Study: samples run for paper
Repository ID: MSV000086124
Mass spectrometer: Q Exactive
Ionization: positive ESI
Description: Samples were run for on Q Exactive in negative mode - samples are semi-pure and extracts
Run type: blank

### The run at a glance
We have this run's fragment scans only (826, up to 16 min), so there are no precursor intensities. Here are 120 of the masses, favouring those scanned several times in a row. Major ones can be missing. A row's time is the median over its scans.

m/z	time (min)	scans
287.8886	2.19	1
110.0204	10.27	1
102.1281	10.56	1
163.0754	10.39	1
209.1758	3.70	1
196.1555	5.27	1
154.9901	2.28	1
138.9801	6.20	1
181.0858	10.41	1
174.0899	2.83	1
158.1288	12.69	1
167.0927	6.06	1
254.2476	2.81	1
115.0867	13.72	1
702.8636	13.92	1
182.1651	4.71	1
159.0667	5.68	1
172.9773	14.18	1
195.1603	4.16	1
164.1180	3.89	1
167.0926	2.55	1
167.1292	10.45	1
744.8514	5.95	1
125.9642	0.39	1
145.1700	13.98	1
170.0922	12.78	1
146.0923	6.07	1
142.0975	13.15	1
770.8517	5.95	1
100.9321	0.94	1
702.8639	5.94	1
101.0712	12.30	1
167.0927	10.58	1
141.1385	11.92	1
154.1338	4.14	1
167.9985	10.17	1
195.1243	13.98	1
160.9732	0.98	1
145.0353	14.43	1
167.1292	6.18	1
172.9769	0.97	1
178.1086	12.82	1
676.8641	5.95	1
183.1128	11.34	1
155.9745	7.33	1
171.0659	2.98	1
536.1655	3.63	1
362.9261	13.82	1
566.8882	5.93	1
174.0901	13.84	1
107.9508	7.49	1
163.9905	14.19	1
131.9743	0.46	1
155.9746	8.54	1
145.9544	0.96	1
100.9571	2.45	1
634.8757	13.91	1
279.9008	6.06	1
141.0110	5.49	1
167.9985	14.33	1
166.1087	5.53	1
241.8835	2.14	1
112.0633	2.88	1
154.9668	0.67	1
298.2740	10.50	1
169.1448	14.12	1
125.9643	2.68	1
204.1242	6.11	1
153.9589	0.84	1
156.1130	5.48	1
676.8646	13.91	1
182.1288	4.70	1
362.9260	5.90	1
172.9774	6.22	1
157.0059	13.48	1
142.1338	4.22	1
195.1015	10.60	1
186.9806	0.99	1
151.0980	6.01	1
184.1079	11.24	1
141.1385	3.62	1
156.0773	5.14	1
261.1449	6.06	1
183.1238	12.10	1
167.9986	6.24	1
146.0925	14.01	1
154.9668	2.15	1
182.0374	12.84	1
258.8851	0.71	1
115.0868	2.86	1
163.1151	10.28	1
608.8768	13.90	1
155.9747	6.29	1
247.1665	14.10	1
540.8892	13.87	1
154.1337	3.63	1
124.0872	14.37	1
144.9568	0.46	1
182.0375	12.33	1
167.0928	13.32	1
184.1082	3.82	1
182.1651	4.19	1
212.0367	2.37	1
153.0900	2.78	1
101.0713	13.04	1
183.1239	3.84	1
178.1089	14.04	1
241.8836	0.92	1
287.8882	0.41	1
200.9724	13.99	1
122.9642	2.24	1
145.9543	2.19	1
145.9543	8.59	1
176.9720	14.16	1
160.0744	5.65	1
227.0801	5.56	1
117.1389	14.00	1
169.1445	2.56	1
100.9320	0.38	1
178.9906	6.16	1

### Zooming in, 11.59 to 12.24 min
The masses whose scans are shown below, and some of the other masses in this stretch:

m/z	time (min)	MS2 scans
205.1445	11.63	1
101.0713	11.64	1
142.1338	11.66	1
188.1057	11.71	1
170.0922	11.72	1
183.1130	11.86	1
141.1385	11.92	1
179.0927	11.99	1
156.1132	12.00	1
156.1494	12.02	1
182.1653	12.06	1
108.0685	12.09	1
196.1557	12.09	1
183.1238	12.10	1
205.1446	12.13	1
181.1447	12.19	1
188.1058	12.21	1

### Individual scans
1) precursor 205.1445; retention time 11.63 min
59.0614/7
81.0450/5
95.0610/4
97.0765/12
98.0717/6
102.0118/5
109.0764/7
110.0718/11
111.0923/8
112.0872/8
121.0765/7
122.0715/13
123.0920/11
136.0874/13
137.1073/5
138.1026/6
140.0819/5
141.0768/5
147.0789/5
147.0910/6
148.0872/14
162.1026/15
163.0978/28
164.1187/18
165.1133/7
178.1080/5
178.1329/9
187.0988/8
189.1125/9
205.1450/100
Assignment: Best ion formula, uncertain: C11H17N4+. (p = 0.59).
Fragment ions: 205.1450 C11H17N4+ (precursor) | 189.1125 C10H13N4+ loss of CH4 | 178.1329 C10H16N3+ loss of HCN | 165.1133 C8H13N4+ loss of C3H4 | 164.1187 C9H14N3+ loss of C2H3N | 163.0978 C8H11N4+ loss of C3H6 | 162.1026 C9H12N3+ loss of C2H5N | 148.0872 C8H10N3+ loss of C3H7N | 147.0910 C9H11N2+ loss of C2H6N2 | 138.1026 C7H12N3+ loss of C4H5N | 137.1073 C8H13N2+ loss of C3H4N2 | 136.0874 C7H10N3+ loss of C4H7N | 123.0920 C7H11N2+ loss of C4H6N2 | 122.0715 C6H8N3+ loss of C5H9N | 121.0765 C7H9N2+ loss of C4H8N2 | 112.0872 C5H10N3+ loss of C6H7N | 111.0923 C6H11N2+ loss of C5H6N2 | 110.0718 C5H8N3+ loss of C6H9N | 109.0764 C6H9N2+ loss of C5H8N2 | 98.0717 C4H8N3+ | 97.0765 C5H9N2+ | 95.0610 C5H7N2+ | 81.0450 C4H5N2+ | 59.0614 C2H7N2+

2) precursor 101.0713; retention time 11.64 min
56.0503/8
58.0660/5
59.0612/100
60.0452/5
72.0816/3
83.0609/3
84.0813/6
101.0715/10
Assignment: Ion C4H9N2O+, likely [M+H]+ of C4H8N2O; structure open. (p = 0.81).
Fragment ions: 101.0715 C4H9N2O+ (precursor) | 60.0452 C2H6NO+ loss of C2H3N | 59.0612 C2H7N2+ loss of C2H2O | 58.0660 C3H8N+ loss of HNCO | 56.0503 C3H6N+ loss of CH3NO

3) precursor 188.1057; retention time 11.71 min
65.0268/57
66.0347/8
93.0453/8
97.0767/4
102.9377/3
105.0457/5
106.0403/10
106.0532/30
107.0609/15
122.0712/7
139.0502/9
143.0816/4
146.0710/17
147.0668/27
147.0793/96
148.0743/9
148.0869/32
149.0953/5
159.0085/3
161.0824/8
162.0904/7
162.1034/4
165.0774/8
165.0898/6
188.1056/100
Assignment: Best ion formula, uncertain: C7H14N3O3+. This ion alone may not settle the call.

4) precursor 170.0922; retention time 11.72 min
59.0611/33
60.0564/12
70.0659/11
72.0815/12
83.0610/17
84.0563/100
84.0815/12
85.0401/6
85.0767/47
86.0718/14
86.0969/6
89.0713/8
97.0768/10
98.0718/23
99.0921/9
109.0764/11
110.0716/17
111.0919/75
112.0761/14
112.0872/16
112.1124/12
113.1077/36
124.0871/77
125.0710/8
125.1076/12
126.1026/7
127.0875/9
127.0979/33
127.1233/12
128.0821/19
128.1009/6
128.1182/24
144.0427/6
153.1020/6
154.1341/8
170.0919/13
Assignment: Ion C7H12N3O2+, likely [M+H]+ of C7H11N3O2; structure open. (p = 0.84).
Fragment ions: 170.0919 C7H12N3O2+ (precursor) | 128.0821 C5H10N3O+ loss of C2H2O | 127.0875 C6H11N2O+ loss of HNCO | 126.1026 C6H12N3+ loss of CO2 | 125.0710 C6H9N2O+ loss of CH3NO | 124.0871 C6H10N3+ loss of CH2O2 | 112.0872 C5H10N3+ loss of C2H2O2 | 112.0761 C6H10NO+ loss of CH2N2O | 111.0919 C6H11N2+ loss of CHNO2 | 110.0716 C5H8N3+ loss of C2H4O2 | 109.0764 C6H9N2+ loss of CH3NO2 | 99.0921 C5H11N2+ loss of C2HNO2 | 98.0718 C4H8N3+ loss of C3H4O2 | 97.0768 C5H9N2+ loss of C2H3NO2 | 89.0713 C3H9N2O+ loss of C4H3NO | 86.0969 C5H12N+ loss of C2N2O2 | 86.0718 C3H8N3+ loss of C4H4O2 | 85.0767 C4H9N2+ loss of C3H3NO2 | 85.0401 C3H5N2O+ loss of C4H7NO | 84.0815 C5H10N+ loss of C2H2N2O2 | 84.0563 C3H6N3+ loss of C4H6O2 | 83.0610 C4H7N2+ loss of C3H5NO2 | 72.0815 C4H10N+ loss of C3H2N2O2 | 70.0659 C4H8N+ | 59.0611 C2H7N2+

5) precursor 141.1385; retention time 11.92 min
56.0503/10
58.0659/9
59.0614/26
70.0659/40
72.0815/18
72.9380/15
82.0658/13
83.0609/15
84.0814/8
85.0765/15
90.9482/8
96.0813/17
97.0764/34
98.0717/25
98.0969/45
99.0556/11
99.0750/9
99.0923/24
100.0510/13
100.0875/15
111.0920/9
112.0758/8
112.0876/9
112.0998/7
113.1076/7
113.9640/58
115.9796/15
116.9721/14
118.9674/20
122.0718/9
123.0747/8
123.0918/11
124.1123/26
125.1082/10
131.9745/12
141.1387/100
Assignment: Ion C8H17N2+, likely [M+H]+ of C8H16N2; structure open. (p = 0.80).
Fragment ions: 141.1387 C8H17N2+ (precursor) | 125.1082 C7H13N2+ loss of CH4 | 124.1123 C8H14N+ loss of NH3 | 113.1076 C6H13N2+ loss of C2H4 | 111.0920 C6H11N2+ loss of C2H6 | 99.0923 C5H11N2+ loss of C3H6 | 98.0969 C6H12N+ loss of C2H5N | 97.0764 C5H9N2+ loss of C3H8 | 96.0813 C6H10N+ loss of C2H7N | 85.0765 C4H9N2+ loss of C4H8 | 84.0814 C5H10N+ loss of C3H7N | 83.0609 C4H7N2+ loss of C4H10 | 82.0658 C5H8N+ loss of C3H9N | 72.0815 C4H10N+ loss of C4H7N | 70.0659 C4H8N+ loss of C4H9N | 59.0614 C2H7N2+ loss of C6H10 | 58.0659 C3H8N+ loss of C5H9N | 56.0503 C3H6N+ loss of C5H11N

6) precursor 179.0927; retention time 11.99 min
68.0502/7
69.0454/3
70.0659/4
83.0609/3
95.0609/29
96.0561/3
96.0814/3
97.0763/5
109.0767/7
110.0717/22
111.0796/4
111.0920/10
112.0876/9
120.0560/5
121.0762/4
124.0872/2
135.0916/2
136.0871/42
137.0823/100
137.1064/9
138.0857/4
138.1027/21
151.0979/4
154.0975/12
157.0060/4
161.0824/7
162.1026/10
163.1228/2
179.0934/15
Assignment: Ion C8H11N4O+, likely [M+H]+ of C8H10N4O; structure open. (p = 0.82).
Fragment ions: 179.0934 C8H11N4O+ (precursor) | 161.0824 C8H9N4+ loss of H2O | 137.0823 C6H9N4+ loss of C2H2O | 136.0871 C7H10N3+ loss of HNCO | 120.0560 C6H6N3+ loss of C2H5NO | 112.0876 C5H10N3+ loss of C3HNO | 111.0920 C6H11N2+ loss of C2N2O | 110.0717 C5H8N3+ loss of C3H3NO | 109.0767 C6H9N2+ loss of C2H2N2O | 97.0763 C5H9N2+ loss of C3H2N2O | 95.0609 C5H7N2+ loss of C3H4N2O | 68.0502 C4H6N+

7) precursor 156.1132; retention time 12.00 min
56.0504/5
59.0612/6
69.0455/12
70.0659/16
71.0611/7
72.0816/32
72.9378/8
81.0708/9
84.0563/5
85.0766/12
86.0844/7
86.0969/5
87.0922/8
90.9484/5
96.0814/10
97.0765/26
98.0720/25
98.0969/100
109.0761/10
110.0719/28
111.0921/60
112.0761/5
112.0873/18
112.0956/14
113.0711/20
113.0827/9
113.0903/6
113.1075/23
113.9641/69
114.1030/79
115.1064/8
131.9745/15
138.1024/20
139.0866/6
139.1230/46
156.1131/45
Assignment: Ion C7H14N3O+, likely [M+H]+ of C7H13N3O; structure open. (p = 0.85).
Fragment ions: 156.1131 C7H14N3O+ (precursor) | 139.0866 C7H11N2O+ loss of NH3 | 138.1024 C7H12N3+ loss of H2O | 114.1030 C5H12N3+ loss of C2H2O | 113.1075 C6H13N2+ loss of HNCO | 113.0711 C5H9N2O+ loss of C2H5N | 112.0873 C5H10N3+ loss of C2H4O | 111.0921 C6H11N2+ loss of CH3NO | 110.0719 C5H8N3+ loss of C2H6O | 109.0761 C6H9N2+ loss of CH5NO | 98.0969 C6H12N+ loss of CH2N2O | 98.0720 C4H8N3+ loss of C3H6O | 97.0765 C5H9N2+ loss of C2H5NO | 96.0814 C6H10N+ loss of CH4N2O | 87.0922 C4H11N2+ loss of C3H3NO | 86.0969 C5H12N+ loss of C2H2N2O | 85.0766 C4H9N2+ loss of C3H5NO | 84.0563 C3H6N3+ loss of C4H8O | 81.0708 C6H9+ loss of CH5N3O | 72.0816 C4H10N+ loss of C3H4N2O | 71.0611 C3H7N2+ loss of C4H7NO | 70.0659 C4H8N+ loss of C3H6N2O | 69.0455 C3H5N2+ loss of C4H9NO | 59.0612 C2H7N2+ loss of C5H7NO | 56.0504 C3H6N+

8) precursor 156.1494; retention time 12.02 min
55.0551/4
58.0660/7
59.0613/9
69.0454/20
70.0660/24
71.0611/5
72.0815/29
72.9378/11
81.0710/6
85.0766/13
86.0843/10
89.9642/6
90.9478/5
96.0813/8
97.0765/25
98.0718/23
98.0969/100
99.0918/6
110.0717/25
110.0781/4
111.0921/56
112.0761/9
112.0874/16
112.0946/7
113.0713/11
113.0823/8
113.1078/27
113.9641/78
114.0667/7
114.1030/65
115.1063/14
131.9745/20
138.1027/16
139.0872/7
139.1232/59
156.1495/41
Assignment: Ion C8H18N3+, likely [M+H]+ of C8H17N3; structure open. (p = 0.86).
Fragment ions: 156.1495 C8H18N3+ (precursor) | 139.1232 C8H15N2+ loss of NH3 | 114.1030 C5H12N3+ loss of C3H6 | 113.1078 C6H13N2+ loss of C2H5N | 112.0874 C5H10N3+ loss of C3H8 | 111.0921 C6H11N2+ loss of C2H7N | 99.0918 C5H11N2+ loss of C3H7N | 98.0969 C6H12N+ loss of C2H6N2 | 98.0718 C4H8N3+ loss of C4H10 | 97.0765 C5H9N2+ loss of C3H9N | 96.0813 C6H10N+ loss of C2H8N2 | 85.0766 C4H9N2+ loss of C4H9N | 81.0710 C6H9+ loss of C2H9N3 | 72.0815 C4H10N+ loss of C4H8N2 | 71.0611 C3H7N2+ loss of C5H11N | 70.0660 C4H8N+ loss of C4H10N2 | 69.0454 C3H5N2+ loss of C5H13N | 59.0613 C2H7N2+ loss of C6H11N | 58.0660 C3H8N+ loss of C5H10N2 | 55.0551 C4H7+

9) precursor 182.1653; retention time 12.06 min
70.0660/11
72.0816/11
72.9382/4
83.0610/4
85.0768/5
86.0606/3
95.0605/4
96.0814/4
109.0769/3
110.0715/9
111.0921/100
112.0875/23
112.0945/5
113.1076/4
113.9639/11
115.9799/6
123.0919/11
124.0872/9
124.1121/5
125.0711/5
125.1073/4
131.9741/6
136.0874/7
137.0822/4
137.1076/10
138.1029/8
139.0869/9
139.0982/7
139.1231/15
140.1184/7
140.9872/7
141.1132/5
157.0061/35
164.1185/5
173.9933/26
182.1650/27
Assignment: Best ion formula, uncertain: C10H20N3+. This ion alone may not settle the call. (p = 0.77).
Fragment ions: 182.1650 C10H20N3+ (precursor) | 140.1184 C7H14N3+ loss of C3H6 | 139.1231 C8H15N2+ loss of C2H5N | 138.1029 C7H12N3+ loss of C3H8 | 137.1076 C8H13N2+ loss of C2H7N | 124.1121 C8H14N+ loss of C2H6N2 | 124.0872 C6H10N3+ loss of C4H10 | 123.0919 C7H11N2+ loss of C3H9N | 113.1076 C6H13N2+ loss of C4H7N | 112.0875 C5H10N3+ loss of C5H10 | 111.0921 C6H11N2+ loss of C4H9N | 110.0715 C5H8N3+ loss of C5H12 | 96.0814 C6H10N+ loss of C4H10N2 | 85.0768 C4H9N2+ loss of C6H11N | 72.0816 C4H10N+ | 70.0660 C4H8N+

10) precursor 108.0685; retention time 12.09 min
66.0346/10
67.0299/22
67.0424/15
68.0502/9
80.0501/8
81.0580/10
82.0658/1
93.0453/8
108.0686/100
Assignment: Mass differences fit HCN to 81.0580. Small ions: 67.0299 C3H3N2+, 66.0346 C4H4N+. No confident formula. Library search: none.

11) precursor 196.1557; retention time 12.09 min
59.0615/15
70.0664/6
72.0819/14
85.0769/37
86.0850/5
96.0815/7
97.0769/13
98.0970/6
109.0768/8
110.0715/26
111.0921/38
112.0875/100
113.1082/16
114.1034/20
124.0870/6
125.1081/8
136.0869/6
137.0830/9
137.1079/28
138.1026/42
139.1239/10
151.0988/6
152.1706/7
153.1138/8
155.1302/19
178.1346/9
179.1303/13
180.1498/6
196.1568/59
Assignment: Best ion formula, uncertain: C9H18N5+. (p = 0.73).
Fragment ions: 196.1568 C9H18N5+ (precursor) | 179.1303 C9H15N4+ loss of NH3 | 155.1302 C7H15N4+ loss of C2H3N | 153.1138 C7H13N4+ loss of C2H5N | 151.0988 C7H11N4+ loss of C2H7N | 139.1239 C8H15N2+ loss of CH3N3 | 138.1026 C7H12N3+ loss of C2H6N2 | 137.1079 C8H13N2+ loss of CH5N3 | 137.0830 C6H9N4+ loss of C3H9N | 136.0869 C7H10N3+ loss of C2H8N2 | 125.1081 C7H13N2+ loss of C2H5N3 | 124.0870 C6H10N3+ loss of C3H8N2 | 114.1034 C5H12N3+ loss of C4H6N2 | 113.1082 C6H13N2+ loss of C3H5N3 | 112.0875 C5H10N3+ loss of C4H8N2 | 111.0921 C6H11N2+ loss of C3H7N3 | 110.0715 C5H8N3+ loss of C4H10N2 | 109.0768 C6H9N2+ loss of C3H9N3 | 98.0970 C6H12N+ loss of C3H6N4 | 97.0769 C5H9N2+ loss of C4H9N3 | 96.0815 C6H10N+ | 85.0769 C4H9N2+ | 72.0819 C4H10N+ | 70.0664 C4H8N+ | 59.0615 C2H7N2+

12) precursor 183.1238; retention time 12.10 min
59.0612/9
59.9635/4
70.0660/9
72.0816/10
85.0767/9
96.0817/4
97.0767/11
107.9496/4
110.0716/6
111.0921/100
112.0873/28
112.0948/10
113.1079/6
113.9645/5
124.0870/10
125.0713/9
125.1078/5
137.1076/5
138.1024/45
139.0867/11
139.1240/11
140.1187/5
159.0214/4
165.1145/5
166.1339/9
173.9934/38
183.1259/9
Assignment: Ion C8H15N4O+, likely [M+H]+ of C8H14N4O; structure open. (p = 0.77).
Fragment ions: 183.1259 C8H15N4O+ (precursor) | 165.1145 C8H13N4+ loss of H2O | 140.1187 C7H14N3+ loss of HNCO | 139.0867 C7H11N2O+ loss of CH4N2 | 138.1024 C7H12N3+ loss of CH3NO | 125.1078 C7H13N2+ loss of CH2N2O | 125.0713 C6H9N2O+ loss of C2H6N2 | 124.0870 C6H10N3+ loss of C2H5NO | 113.1079 C6H13N2+ loss of C2H2N2O | 112.0873 C5H10N3+ loss of C3H5NO | 111.0921 C6H11N2+ loss of C2H4N2O | 110.0716 C5H8N3+ loss of C3H7NO | 97.0767 C5H9N2+ loss of C3H6N2O | 96.0817 C6H10N+ loss of C2H5N3O | 85.0767 C4H9N2+ loss of C4H6N2O | 72.0816 C4H10N+ | 70.0660 C4H8N+ | 59.0612 C2H7N2+

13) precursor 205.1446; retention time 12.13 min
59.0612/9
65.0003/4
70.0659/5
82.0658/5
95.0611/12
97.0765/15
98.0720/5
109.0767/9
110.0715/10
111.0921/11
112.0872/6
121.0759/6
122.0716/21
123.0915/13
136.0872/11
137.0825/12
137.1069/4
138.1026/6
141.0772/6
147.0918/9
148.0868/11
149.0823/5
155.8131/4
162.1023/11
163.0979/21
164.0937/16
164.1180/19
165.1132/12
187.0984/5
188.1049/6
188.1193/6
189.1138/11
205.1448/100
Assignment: Best ion formula, uncertain: C11H17N4+. (p = 0.59).
Fragment ions: 205.1448 C11H17N4+ (precursor) | 189.1138 C10H13N4+ loss of CH4 | 188.1193 C11H14N3+ loss of NH3 | 165.1132 C8H13N4+ loss of C3H4 | 164.1180 C9H14N3+ loss of C2H3N | 163.0979 C8H11N4+ loss of C3H6 | 162.1023 C9H12N3+ loss of C2H5N | 149.0823 C7H9N4+ loss of C4H8 | 148.0868 C8H10N3+ loss of C3H7N | 147.0918 C9H11N2+ loss of C2H6N2 | 138.1026 C7H12N3+ loss of C4H5N | 137.1069 C8H13N2+ loss of C3H4N2 | 137.0825 C6H9N4+ loss of C5H8 | 136.0872 C7H10N3+ loss of C4H7N | 123.0915 C7H11N2+ loss of C4H6N2 | 122.0716 C6H8N3+ loss of C5H9N | 121.0759 C7H9N2+ loss of C4H8N2 | 112.0872 C5H10N3+ loss of C6H7N | 111.0921 C6H11N2+ loss of C5H6N2 | 110.0715 C5H8N3+ loss of C6H9N | 109.0767 C6H9N2+ loss of C5H8N2 | 98.0720 C4H8N3+ | 97.0765 C5H9N2+ | 95.0611 C5H7N2+ | 82.0658 C5H8N+ | 70.0659 C4H8N+ | 59.0612 C2H7N2+

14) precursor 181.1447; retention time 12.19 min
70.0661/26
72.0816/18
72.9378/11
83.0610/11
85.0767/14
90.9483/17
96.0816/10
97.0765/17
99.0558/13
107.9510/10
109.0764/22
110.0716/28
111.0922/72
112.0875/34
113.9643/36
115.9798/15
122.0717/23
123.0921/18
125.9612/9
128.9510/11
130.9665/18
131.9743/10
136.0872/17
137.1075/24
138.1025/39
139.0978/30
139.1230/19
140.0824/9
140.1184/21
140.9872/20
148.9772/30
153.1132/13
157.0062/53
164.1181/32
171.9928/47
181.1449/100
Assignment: Best ion formula, uncertain: C9H17N4+. This spectrum alone may not be enough to confirm it. (p = 0.75).
Fragment ions: 181.1449 C9H17N4+ (precursor) | 164.1181 C9H14N3+ loss of NH3 | 153.1132 C7H13N4+ loss of C2H4 | 140.1184 C7H14N3+ loss of C2H3N | 139.1230 C8H15N2+ loss of CH2N2 | 139.0978 C6H11N4+ loss of C3H6 | 138.1025 C7H12N3+ loss of C2H5N | 137.1075 C8H13N2+ loss of CH4N2 | 136.0872 C7H10N3+ loss of C2H7N | 123.0921 C7H11N2+ loss of C2H6N2 | 122.0717 C6H8N3+ loss of C3H9N | 112.0875 C5H10N3+ loss of C4H7N | 111.0922 C6H11N2+ loss of C3H6N2 | 110.0716 C5H8N3+ loss of C4H9N | 109.0764 C6H9N2+ loss of C3H8N2 | 97.0765 C5H9N2+ loss of C4H8N2 | 96.0816 C6H10N+ loss of C3H7N3 | 85.0767 C4H9N2+ loss of C5H8N2 | 83.0610 C4H7N2+ loss of C5H10N2 | 72.0816 C4H10N+ | 70.0661 C4H8N+

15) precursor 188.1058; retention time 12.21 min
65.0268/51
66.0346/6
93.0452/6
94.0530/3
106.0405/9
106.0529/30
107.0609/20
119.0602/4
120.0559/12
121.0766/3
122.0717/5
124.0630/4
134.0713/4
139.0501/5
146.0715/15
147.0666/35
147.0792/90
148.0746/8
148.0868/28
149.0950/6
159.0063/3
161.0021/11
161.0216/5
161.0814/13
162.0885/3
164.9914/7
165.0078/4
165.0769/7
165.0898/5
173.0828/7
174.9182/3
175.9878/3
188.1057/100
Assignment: Small ions: 66.0346 C4H4N+. Ranked ion formulas (unconfirmed): C12H14NO+, score 0.35. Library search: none.

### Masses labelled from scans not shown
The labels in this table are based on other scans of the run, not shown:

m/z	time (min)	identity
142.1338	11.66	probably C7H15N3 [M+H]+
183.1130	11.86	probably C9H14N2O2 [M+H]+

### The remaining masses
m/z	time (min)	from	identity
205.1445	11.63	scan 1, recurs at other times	tentatively C11H17N4+ (perhaps background, or a peak's tail)
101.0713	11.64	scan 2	probably C4H8N2O [M+H]+
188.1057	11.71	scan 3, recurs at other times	tentatively C7H14N3O3+ (perhaps background, or a peak's tail)
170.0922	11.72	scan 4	probably C7H11N3O2 [M+H]+
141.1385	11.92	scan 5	probably C8H16N2 [M+H]+
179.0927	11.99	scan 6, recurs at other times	probably C8H10N4O [M+H]+ (perhaps background, or a peak's tail)
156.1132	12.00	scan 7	probably C7H13N3O [M+H]+
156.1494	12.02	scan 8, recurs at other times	probably C8H17N3 [M+H]+ (perhaps background, or a peak's tail)
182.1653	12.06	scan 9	tentatively C10H20N3+
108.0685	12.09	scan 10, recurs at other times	no label (perhaps background, or a peak's tail)
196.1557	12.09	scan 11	tentatively C9H18N5+
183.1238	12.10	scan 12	probably C8H14N4O [M+H]+
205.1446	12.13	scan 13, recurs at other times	tentatively C11H17N4+ (perhaps background, or a peak's tail)
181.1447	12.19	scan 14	tentatively C9H17N4+
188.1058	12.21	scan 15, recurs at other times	no label (perhaps background, or a peak's tail)